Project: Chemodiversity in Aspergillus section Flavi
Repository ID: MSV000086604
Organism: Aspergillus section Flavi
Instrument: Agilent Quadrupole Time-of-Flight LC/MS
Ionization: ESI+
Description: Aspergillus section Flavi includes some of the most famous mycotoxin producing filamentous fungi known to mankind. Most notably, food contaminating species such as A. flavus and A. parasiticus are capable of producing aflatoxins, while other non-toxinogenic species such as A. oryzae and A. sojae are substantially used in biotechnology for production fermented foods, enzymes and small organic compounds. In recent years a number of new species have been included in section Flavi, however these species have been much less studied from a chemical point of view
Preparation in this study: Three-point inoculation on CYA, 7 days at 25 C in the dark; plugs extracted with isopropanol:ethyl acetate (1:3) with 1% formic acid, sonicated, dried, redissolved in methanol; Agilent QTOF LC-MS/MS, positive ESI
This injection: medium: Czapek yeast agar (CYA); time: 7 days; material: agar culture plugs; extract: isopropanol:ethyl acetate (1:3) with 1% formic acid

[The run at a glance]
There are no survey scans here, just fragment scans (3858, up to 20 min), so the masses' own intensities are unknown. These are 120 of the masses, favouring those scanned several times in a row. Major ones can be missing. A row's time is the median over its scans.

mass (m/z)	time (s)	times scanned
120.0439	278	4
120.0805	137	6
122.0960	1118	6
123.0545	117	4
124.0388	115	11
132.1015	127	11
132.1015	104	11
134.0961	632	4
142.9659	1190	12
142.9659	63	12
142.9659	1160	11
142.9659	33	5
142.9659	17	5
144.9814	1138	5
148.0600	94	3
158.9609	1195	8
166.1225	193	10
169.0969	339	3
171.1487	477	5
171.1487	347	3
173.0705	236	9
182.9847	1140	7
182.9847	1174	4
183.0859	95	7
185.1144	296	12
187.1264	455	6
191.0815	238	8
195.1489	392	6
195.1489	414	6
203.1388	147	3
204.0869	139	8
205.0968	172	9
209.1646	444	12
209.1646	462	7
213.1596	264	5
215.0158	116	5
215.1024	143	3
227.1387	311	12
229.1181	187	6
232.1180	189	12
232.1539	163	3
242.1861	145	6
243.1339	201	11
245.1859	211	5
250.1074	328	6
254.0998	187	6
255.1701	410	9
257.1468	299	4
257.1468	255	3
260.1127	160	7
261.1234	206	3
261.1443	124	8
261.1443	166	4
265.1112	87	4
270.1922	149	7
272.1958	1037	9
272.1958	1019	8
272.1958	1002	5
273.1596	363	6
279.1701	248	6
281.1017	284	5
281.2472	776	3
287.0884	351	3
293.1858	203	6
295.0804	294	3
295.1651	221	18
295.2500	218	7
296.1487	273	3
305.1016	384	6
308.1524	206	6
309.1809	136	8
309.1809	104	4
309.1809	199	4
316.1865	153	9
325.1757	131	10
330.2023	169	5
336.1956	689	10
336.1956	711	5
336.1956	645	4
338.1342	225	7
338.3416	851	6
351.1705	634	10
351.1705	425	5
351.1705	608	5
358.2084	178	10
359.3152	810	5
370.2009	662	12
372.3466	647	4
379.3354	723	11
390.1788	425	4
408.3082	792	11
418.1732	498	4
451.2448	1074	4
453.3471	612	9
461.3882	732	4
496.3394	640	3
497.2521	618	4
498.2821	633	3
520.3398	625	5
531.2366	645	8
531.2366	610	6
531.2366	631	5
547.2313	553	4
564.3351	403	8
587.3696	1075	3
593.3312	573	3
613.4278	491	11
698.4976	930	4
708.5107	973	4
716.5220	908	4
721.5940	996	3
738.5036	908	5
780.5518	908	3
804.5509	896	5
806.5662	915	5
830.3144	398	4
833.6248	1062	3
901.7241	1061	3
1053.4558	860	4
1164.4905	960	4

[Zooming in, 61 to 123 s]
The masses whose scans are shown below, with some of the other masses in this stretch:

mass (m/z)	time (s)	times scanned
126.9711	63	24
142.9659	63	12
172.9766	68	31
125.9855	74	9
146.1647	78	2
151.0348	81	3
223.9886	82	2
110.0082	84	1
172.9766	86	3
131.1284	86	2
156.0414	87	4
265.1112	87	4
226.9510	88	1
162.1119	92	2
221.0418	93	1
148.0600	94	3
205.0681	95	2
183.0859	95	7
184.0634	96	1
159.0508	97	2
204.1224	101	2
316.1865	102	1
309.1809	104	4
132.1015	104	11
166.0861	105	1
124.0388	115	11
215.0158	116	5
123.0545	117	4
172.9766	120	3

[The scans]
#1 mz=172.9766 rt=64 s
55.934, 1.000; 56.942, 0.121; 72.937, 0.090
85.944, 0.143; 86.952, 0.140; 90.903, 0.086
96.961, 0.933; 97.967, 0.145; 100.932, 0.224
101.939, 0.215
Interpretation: Reads as inorganic or metal-containing ion.

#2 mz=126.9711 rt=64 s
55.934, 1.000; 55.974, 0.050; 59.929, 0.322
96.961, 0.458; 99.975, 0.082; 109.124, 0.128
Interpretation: Tentative composition C3H5Cl2O+. This scan alone may not settle the call. Some main peaks are unassigned, so the spectrum may be mixed.

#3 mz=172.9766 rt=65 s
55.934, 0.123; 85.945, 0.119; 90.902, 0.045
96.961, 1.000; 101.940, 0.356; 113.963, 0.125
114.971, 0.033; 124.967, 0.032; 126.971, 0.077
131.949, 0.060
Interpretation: Reads as inorganic or metal-containing ion.

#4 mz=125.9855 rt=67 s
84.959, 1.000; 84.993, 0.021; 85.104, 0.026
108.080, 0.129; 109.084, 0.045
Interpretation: Reads as inorganic or metal-containing ion.

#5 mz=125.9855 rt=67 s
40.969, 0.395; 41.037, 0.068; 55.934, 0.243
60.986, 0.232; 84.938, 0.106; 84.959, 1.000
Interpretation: Reads as inorganic or metal-containing ion.

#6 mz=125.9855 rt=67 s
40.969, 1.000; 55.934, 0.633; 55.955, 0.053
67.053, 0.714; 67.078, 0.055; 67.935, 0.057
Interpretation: Reads as inorganic or metal-containing ion.

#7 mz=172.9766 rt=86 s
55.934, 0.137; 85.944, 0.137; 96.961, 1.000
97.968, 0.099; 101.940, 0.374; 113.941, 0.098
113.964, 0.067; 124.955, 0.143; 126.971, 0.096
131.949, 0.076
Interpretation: Reads as inorganic or metal-containing ion.

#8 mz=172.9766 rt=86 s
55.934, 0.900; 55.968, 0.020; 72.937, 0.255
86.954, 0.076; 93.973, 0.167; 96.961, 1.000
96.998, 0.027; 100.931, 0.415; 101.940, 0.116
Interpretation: Reads as inorganic or metal-containing ion.

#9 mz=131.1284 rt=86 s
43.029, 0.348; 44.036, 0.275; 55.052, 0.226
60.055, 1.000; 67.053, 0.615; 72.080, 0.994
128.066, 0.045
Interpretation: Tentatively Agmatine, N=C(N)NCCCCN (C5H14N4, [M+H]+).
Structure candidates for C5H14N4 [M+H]+, most likely first: Agmatine, N=C(N)NCCCCN (0.61); none of these (0.39)
Fragment ions: 72.080: C4H10N+ loss of CH5N3

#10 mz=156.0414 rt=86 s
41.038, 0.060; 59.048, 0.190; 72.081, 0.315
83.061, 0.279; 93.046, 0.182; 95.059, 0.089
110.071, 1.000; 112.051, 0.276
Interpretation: Tentative composition C3H11NO4P+. This scan alone may not settle the call. Some main peaks are unassigned, so the spectrum may be mixed.

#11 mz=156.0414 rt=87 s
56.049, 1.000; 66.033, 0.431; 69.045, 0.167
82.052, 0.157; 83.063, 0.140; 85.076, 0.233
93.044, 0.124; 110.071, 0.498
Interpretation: Tentative composition C3H11NO4P+. This scan alone may not settle the call. Some main peaks are unassigned, so the spectrum may be mixed.

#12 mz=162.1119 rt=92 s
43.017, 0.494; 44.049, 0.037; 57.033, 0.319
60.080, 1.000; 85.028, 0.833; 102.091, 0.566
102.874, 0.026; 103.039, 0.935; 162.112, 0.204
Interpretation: The ion is C7H16NO3+.
Fragment ions: 162.112: precursor; 103.039: C4H7O3+ loss of C3H9N; 102.091: C5H12NO+ loss of C2H4O2; 85.028: C4H5O2+; 60.080: C3H10N+; 57.033: C3H5O+; 43.017: C2H3O+

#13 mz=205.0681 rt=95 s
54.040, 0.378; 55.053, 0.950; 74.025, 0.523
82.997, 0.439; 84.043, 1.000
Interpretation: Tentative composition C6H14NaO6+. This scan alone may not settle the call. Some main peaks are unassigned, so the spectrum may be mixed.

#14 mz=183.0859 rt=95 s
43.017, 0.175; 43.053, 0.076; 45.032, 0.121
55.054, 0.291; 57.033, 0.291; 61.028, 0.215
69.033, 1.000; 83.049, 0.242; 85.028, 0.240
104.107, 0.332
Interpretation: [M+H]+ of C6H14O6; probably Mannitol, OCC(O)C(O)C(O)C(O)CO or a near isomer.
Fragment ions: 85.028: C4H5O2+; 83.049: C5H7O+; 69.033: C4H5O+; 61.028: C2H5O2+; 57.033: C3H5O+; 55.054: C4H7+; 45.032: C2H5O+; 43.053: C3H7+; 43.017: C2H3O+

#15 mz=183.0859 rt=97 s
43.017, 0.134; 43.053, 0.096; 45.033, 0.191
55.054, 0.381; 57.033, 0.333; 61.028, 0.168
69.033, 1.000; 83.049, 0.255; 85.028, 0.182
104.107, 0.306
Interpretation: [M+H]+ of C6H14O6; probably Mannitol, OCC(O)C(O)C(O)C(O)CO or a near isomer.
Fragment ions: 85.028: C4H5O2+; 83.049: C5H7O+; 69.033: C4H5O+; 61.028: C2H5O2+; 57.033: C3H5O+; 55.054: C4H7+; 45.033: C2H5O+; 43.053: C3H7+; 43.017: C2H3O+

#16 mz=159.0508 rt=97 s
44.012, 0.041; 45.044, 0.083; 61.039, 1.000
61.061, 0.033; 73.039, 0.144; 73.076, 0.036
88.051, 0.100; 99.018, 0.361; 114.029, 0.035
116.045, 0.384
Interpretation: [M+H]+, C4H6N4O3, N=C(O)NC1N=C(O)N=C1O, Allantoin [level 2] The spectrum does not separate it from allantonin (NC(=O)Nc1[nH]c(=O)[nH]c1O).
Fragment ions: 116.045: C3H6N3O2+ loss of HNCO; 99.018: C3H3N2O2+ loss of CH4N2O; 73.039: C2H5N2O+ loss of C2H2N2O2

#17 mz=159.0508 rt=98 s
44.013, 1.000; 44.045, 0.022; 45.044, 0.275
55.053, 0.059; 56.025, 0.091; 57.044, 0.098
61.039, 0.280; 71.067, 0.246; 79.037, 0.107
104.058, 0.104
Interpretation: Tentatively Allantoin, NC(=O)NC1N=C(O)N=C1O (C4H6N4O3, [M+H]+).
Structure candidates for C4H6N4O3 [M+H]+, most likely first: Allantoin, NC(=O)NC1N=C(O)N=C1O (0.62); none of these (0.38)
Fragment ions: 57.044: C2H5N2+; 44.013: CH2NO+

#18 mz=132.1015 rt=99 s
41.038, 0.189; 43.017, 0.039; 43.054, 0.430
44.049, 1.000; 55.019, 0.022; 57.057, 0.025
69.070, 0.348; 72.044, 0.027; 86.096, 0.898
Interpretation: Tentatively Isoleucine, CCC(C)C(N)C(=O)O or a related isomer (C6H13NO2, [M+H]+).
Fragment ions: 86.096: C5H12N+ loss of CH2O2; 69.070: C5H9+ loss of CH5NO2; 44.049: C2H6N+ loss of C4H8O2; 43.054: C3H7+ loss of C3H7NO2; 41.038: C3H5+ loss of C3H9NO2

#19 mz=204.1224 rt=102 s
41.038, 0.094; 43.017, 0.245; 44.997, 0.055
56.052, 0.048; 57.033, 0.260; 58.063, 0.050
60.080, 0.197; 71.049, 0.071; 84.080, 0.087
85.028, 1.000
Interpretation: C9H17NO4, [M+H]+: Acetylcarnitine or an isomer (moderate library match). [O-]C(=O)CC(C[N+](C)(C)C)OC(C)=O Shorthand CAR 2:0.
Fragment ions: 85.028: C4H5O2+; 84.080: C5H10N+; 60.080: C3H10N+; 57.033: C3H5O+; 43.017: C2H3O+; 41.038: C3H5+

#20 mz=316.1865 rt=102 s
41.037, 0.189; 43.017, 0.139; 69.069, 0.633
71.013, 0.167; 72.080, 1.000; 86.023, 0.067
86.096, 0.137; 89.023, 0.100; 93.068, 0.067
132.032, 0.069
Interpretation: Ion C14H26N3O5+, likely [M+H]+ of C14H25N3O5; structure open. Likely class: Carboxylic acids and derivatives.
Structure candidates for C14H25N3O5 [M+H]+, most likely first: CC(C)CC(NC(=O)C1OC1C(=O)O)C(=O)NCCCCN (0.44); CCC(C)C(NC(=O)C1OC1C(=O)O)C(=O)NCCCCN (0.26); none of these (0.30)
Fragment ions: 89.023: C3H5O3+; 86.096: C5H12N+; 86.023: C3H4NO2+; 72.080: C4H10N+; 71.013: C3H3O2+; 69.069: C5H9+; 43.017: C2H3O+; 41.037: C3H5+

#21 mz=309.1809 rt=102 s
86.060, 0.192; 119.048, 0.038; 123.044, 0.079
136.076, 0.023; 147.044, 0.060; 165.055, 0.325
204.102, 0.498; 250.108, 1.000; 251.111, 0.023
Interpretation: Ion C16H25N2O4+, likely [M]+ of C16H25N2O4; structure open. Likely class: Carboxylic acids and derivatives.
Structure candidates for C16H25N2O4 [M]+, most likely first: C[N+](C)(C)CCCC(=O)NC(Cc1ccc(O)cc1)C(=O)O (in silico) (0.23); none of these (0.77)
Fragment ions: 250.108: C13H16NO4+ loss of C3H9N; 204.102: C12H14NO2+; 165.055: C9H9O3+; 147.044: C9H7O2+; 123.044: C7H7O2+; 86.060: C4H8NO+

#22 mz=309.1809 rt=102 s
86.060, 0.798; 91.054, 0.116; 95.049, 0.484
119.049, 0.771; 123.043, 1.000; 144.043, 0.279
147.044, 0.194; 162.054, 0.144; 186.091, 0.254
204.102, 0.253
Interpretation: Ion C16H25N2O4+, likely [M]+ of C16H25N2O4; structure open. Likely class: Carboxylic acids and derivatives. This scan alone may not settle the call.
Structure candidates for C16H25N2O4 [M]+, most likely first: C[N+](C)(C)CCCC(=O)NC(Cc1ccc(O)cc1)C(=O)O (in silico) (0.21); none of these (0.79)
Fragment ions: 204.102: C12H14NO2+; 162.054: C9H8NO2+; 147.044: C9H7O2+; 144.043: C9H6NO+; 123.043: C7H7O2+; 119.049: C8H7O+; 95.049: C6H7O+; 91.054: C7H7+; 86.060: C4H8NO+

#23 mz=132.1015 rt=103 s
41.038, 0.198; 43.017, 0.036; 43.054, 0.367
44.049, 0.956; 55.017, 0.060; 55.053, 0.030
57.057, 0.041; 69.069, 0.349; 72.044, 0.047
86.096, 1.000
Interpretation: Tentatively Isoleucine, CCC(C)C(N)C(=O)O or a related isomer (C6H13NO2, [M+H]+).
Fragment ions: 86.096: C5H12N+ loss of CH2O2; 72.044: C3H6NO+ loss of C3H8O; 69.069: C5H9+ loss of CH5NO2; 55.017: C3H3O+; 44.049: C2H6N+ loss of C4H8O2; 43.054: C3H7+ loss of C3H7NO2; 41.038: C3H5+ loss of C3H9NO2

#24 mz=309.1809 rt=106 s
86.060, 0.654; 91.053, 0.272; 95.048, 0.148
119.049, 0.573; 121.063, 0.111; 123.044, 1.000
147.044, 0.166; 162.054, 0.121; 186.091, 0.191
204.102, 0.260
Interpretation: Ion C16H25N2O4+, likely [M]+ of C16H25N2O4; structure open. Likely class: Carboxylic acids and derivatives. This scan alone may not settle the call.
Structure candidates for C16H25N2O4 [M]+, most likely first: C[N+](C)(C)CCCC(=O)NC(Cc1ccc(O)cc1)C(=O)O (in silico) (0.21); none of these (0.79)
Fragment ions: 204.102: C12H14NO2+; 162.054: C9H8NO2+; 147.044: C9H7O2+; 123.044: C7H7O2+; 121.063: C8H9O+; 119.049: C8H7O+; 95.048: C6H7O+; 91.053: C7H7+; 86.060: C4H8NO+

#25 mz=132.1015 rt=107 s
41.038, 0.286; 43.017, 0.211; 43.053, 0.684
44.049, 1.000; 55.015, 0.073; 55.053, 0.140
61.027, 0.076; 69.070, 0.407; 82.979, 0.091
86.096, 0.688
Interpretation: Tentatively Isoleucine, CCC(C)C(N)C(=O)O or a related isomer (C6H13NO2, [M+H]+).
Fragment ions: 86.096: C5H12N+ loss of CH2O2; 69.070: C5H9+ loss of CH5NO2; 61.027: C2H5O2+ loss of C4H9N; 55.053: C4H7+ loss of C2H7NO2; 44.049: C2H6N+ loss of C4H8O2; 43.053: C3H7+ loss of C3H7NO2; 43.017: C2H3O+ loss of C4H11NO; 41.038: C3H5+ loss of C3H9NO2

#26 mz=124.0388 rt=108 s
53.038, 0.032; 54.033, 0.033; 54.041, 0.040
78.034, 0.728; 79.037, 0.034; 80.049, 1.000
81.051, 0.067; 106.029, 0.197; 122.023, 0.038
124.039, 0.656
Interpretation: Likely nicotinic acid, O=C(O)c1cccnc1 (C6H5NO2, [M+H]+).
Structure candidates for C6H5NO2 [M+H]+, most likely first: nicotinic acid, O=C(O)c1cccnc1 (0.88); none of these (0.12)
Fragment ions: 124.039: precursor; 106.029: C6H4NO+ loss of H2O; 80.049: C5H6N+ loss of CO2; 78.034: C5H4N+ loss of CH2O2

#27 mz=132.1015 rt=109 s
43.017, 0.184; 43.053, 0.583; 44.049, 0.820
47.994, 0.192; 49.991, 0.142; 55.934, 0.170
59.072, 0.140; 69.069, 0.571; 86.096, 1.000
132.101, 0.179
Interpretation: Tentatively Isoleucine, CCC(C)C(N)C(=O)O or a related isomer (C6H13NO2, [M+H]+).
Fragment ions: 132.101: precursor; 86.096: C5H12N+ loss of CH2O2; 69.069: C5H9+ loss of CH5NO2; 44.049: C2H6N+ loss of C4H8O2; 43.017: C2H3O+ loss of C4H11NO

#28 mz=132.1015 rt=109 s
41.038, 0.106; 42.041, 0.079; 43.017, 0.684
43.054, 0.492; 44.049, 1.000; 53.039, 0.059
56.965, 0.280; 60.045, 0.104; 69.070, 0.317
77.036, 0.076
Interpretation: [M+H]+ of C6H13NO2; probably Leucine, CC(C)CC(N)C(=O)O or a near isomer.
Fragment ions: 69.070: C5H9+ loss of CH5NO2; 60.045: C2H6NO+ loss of C4H8O; 53.039: C4H5+; 44.049: C2H6N+ loss of C4H8O2; 43.054: C3H7+ loss of C3H7NO2; 43.017: C2H3O+ loss of C4H11NO; 41.038: C3H5+ loss of C3H9NO2

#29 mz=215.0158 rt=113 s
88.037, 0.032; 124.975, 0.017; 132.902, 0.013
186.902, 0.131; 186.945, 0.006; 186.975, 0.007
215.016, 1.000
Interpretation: Tentative composition C6H8NaO7+. This scan alone may not settle the call.

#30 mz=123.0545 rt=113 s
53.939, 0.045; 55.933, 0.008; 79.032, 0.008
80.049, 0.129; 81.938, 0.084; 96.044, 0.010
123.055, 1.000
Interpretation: Tentatively Nicotinamide, NC(=O)c1cccnc1 (C6H6N2O, [M+H]+).

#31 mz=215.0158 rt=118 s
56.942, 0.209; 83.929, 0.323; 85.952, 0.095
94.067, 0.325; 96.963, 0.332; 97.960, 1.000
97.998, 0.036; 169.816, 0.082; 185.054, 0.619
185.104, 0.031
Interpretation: Tentative composition C6H8NaO7+. This scan alone may not settle the call. Some main peaks are unassigned, so the spectrum may be mixed.

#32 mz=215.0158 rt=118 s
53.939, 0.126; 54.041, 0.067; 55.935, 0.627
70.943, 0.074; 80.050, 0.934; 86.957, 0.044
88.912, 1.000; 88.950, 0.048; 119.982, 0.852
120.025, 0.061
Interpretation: Tentative composition C6H8NaO7+. This scan alone may not settle the call. Some main peaks are unassigned, so the spectrum may be mixed.

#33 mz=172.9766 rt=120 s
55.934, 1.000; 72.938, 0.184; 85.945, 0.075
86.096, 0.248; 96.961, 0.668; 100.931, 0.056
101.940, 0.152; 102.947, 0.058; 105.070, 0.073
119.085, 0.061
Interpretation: Reads as inorganic or metal-containing ion.

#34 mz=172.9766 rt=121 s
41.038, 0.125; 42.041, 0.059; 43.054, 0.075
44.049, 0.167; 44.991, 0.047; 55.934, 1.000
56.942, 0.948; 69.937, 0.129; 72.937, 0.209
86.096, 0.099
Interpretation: Reads as inorganic or metal-containing ion.

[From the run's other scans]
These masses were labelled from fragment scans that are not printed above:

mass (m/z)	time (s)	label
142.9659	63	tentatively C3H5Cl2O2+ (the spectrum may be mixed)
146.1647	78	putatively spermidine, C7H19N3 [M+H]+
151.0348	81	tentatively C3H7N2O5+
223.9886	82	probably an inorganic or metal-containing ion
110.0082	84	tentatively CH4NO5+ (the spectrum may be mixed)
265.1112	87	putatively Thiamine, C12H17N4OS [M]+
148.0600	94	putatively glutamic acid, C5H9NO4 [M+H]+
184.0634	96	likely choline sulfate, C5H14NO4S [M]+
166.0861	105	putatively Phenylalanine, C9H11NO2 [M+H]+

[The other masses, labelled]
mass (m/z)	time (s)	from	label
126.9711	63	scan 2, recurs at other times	tentatively C3H5Cl2O+ (the spectrum may be mixed) (perhaps background, or a peak's tail)
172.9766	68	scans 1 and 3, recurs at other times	probably an inorganic or metal-containing ion (perhaps background, or a peak's tail)
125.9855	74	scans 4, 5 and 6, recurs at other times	probably an inorganic or metal-containing ion (perhaps background, or a peak's tail)
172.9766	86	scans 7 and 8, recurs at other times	probably an inorganic or metal-containing ion (perhaps background, or a peak's tail)
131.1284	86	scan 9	tentatively Agmatine, C5H14N4 [M+H]+
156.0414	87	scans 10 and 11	tentatively C3H11NO4P+ (the spectrum may be mixed)
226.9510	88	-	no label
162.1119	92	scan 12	C7H16NO3+
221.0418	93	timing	probably [M+K]+ of the molecule that gives 183.0859 (likely Mannitol or an isomer)
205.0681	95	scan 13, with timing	probably [M+Na]+ of the molecule that gives 183.0859 (likely Mannitol or an isomer)
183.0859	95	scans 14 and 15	likely Mannitol or an isomer, C6H14O6 [M+H]+
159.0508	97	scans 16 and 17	putatively Allantoin or an isomer, C4H6N4O3 [M+H]+
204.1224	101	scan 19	tentatively Acetylcarnitine or an isomer, C9H17NO4 [M+H]+
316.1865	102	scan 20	probably C14H25N3O5 [M+H]+
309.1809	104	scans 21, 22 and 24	probably C16H25N2O4 [M]+
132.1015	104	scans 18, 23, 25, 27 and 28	likely Leucine or an isomer, C6H13NO2 [M+H]+
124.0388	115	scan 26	likely nicotinic acid, C6H5NO2 [M+H]+
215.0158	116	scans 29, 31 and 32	tentatively C6H8NaO7+
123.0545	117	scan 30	tentatively Nicotinamide, C6H6N2O [M+H]+
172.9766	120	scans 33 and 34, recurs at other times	probably an inorganic or metal-containing ion (perhaps background, or a peak's tail)

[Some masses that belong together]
- At 95 s, 3 masses probably come from one molecule, likely Mannitol or an isomer (C6H14O6): 183.0859 [M+H]+, 205.0681 [M+Na]+ and 221.0418 [M+K]+.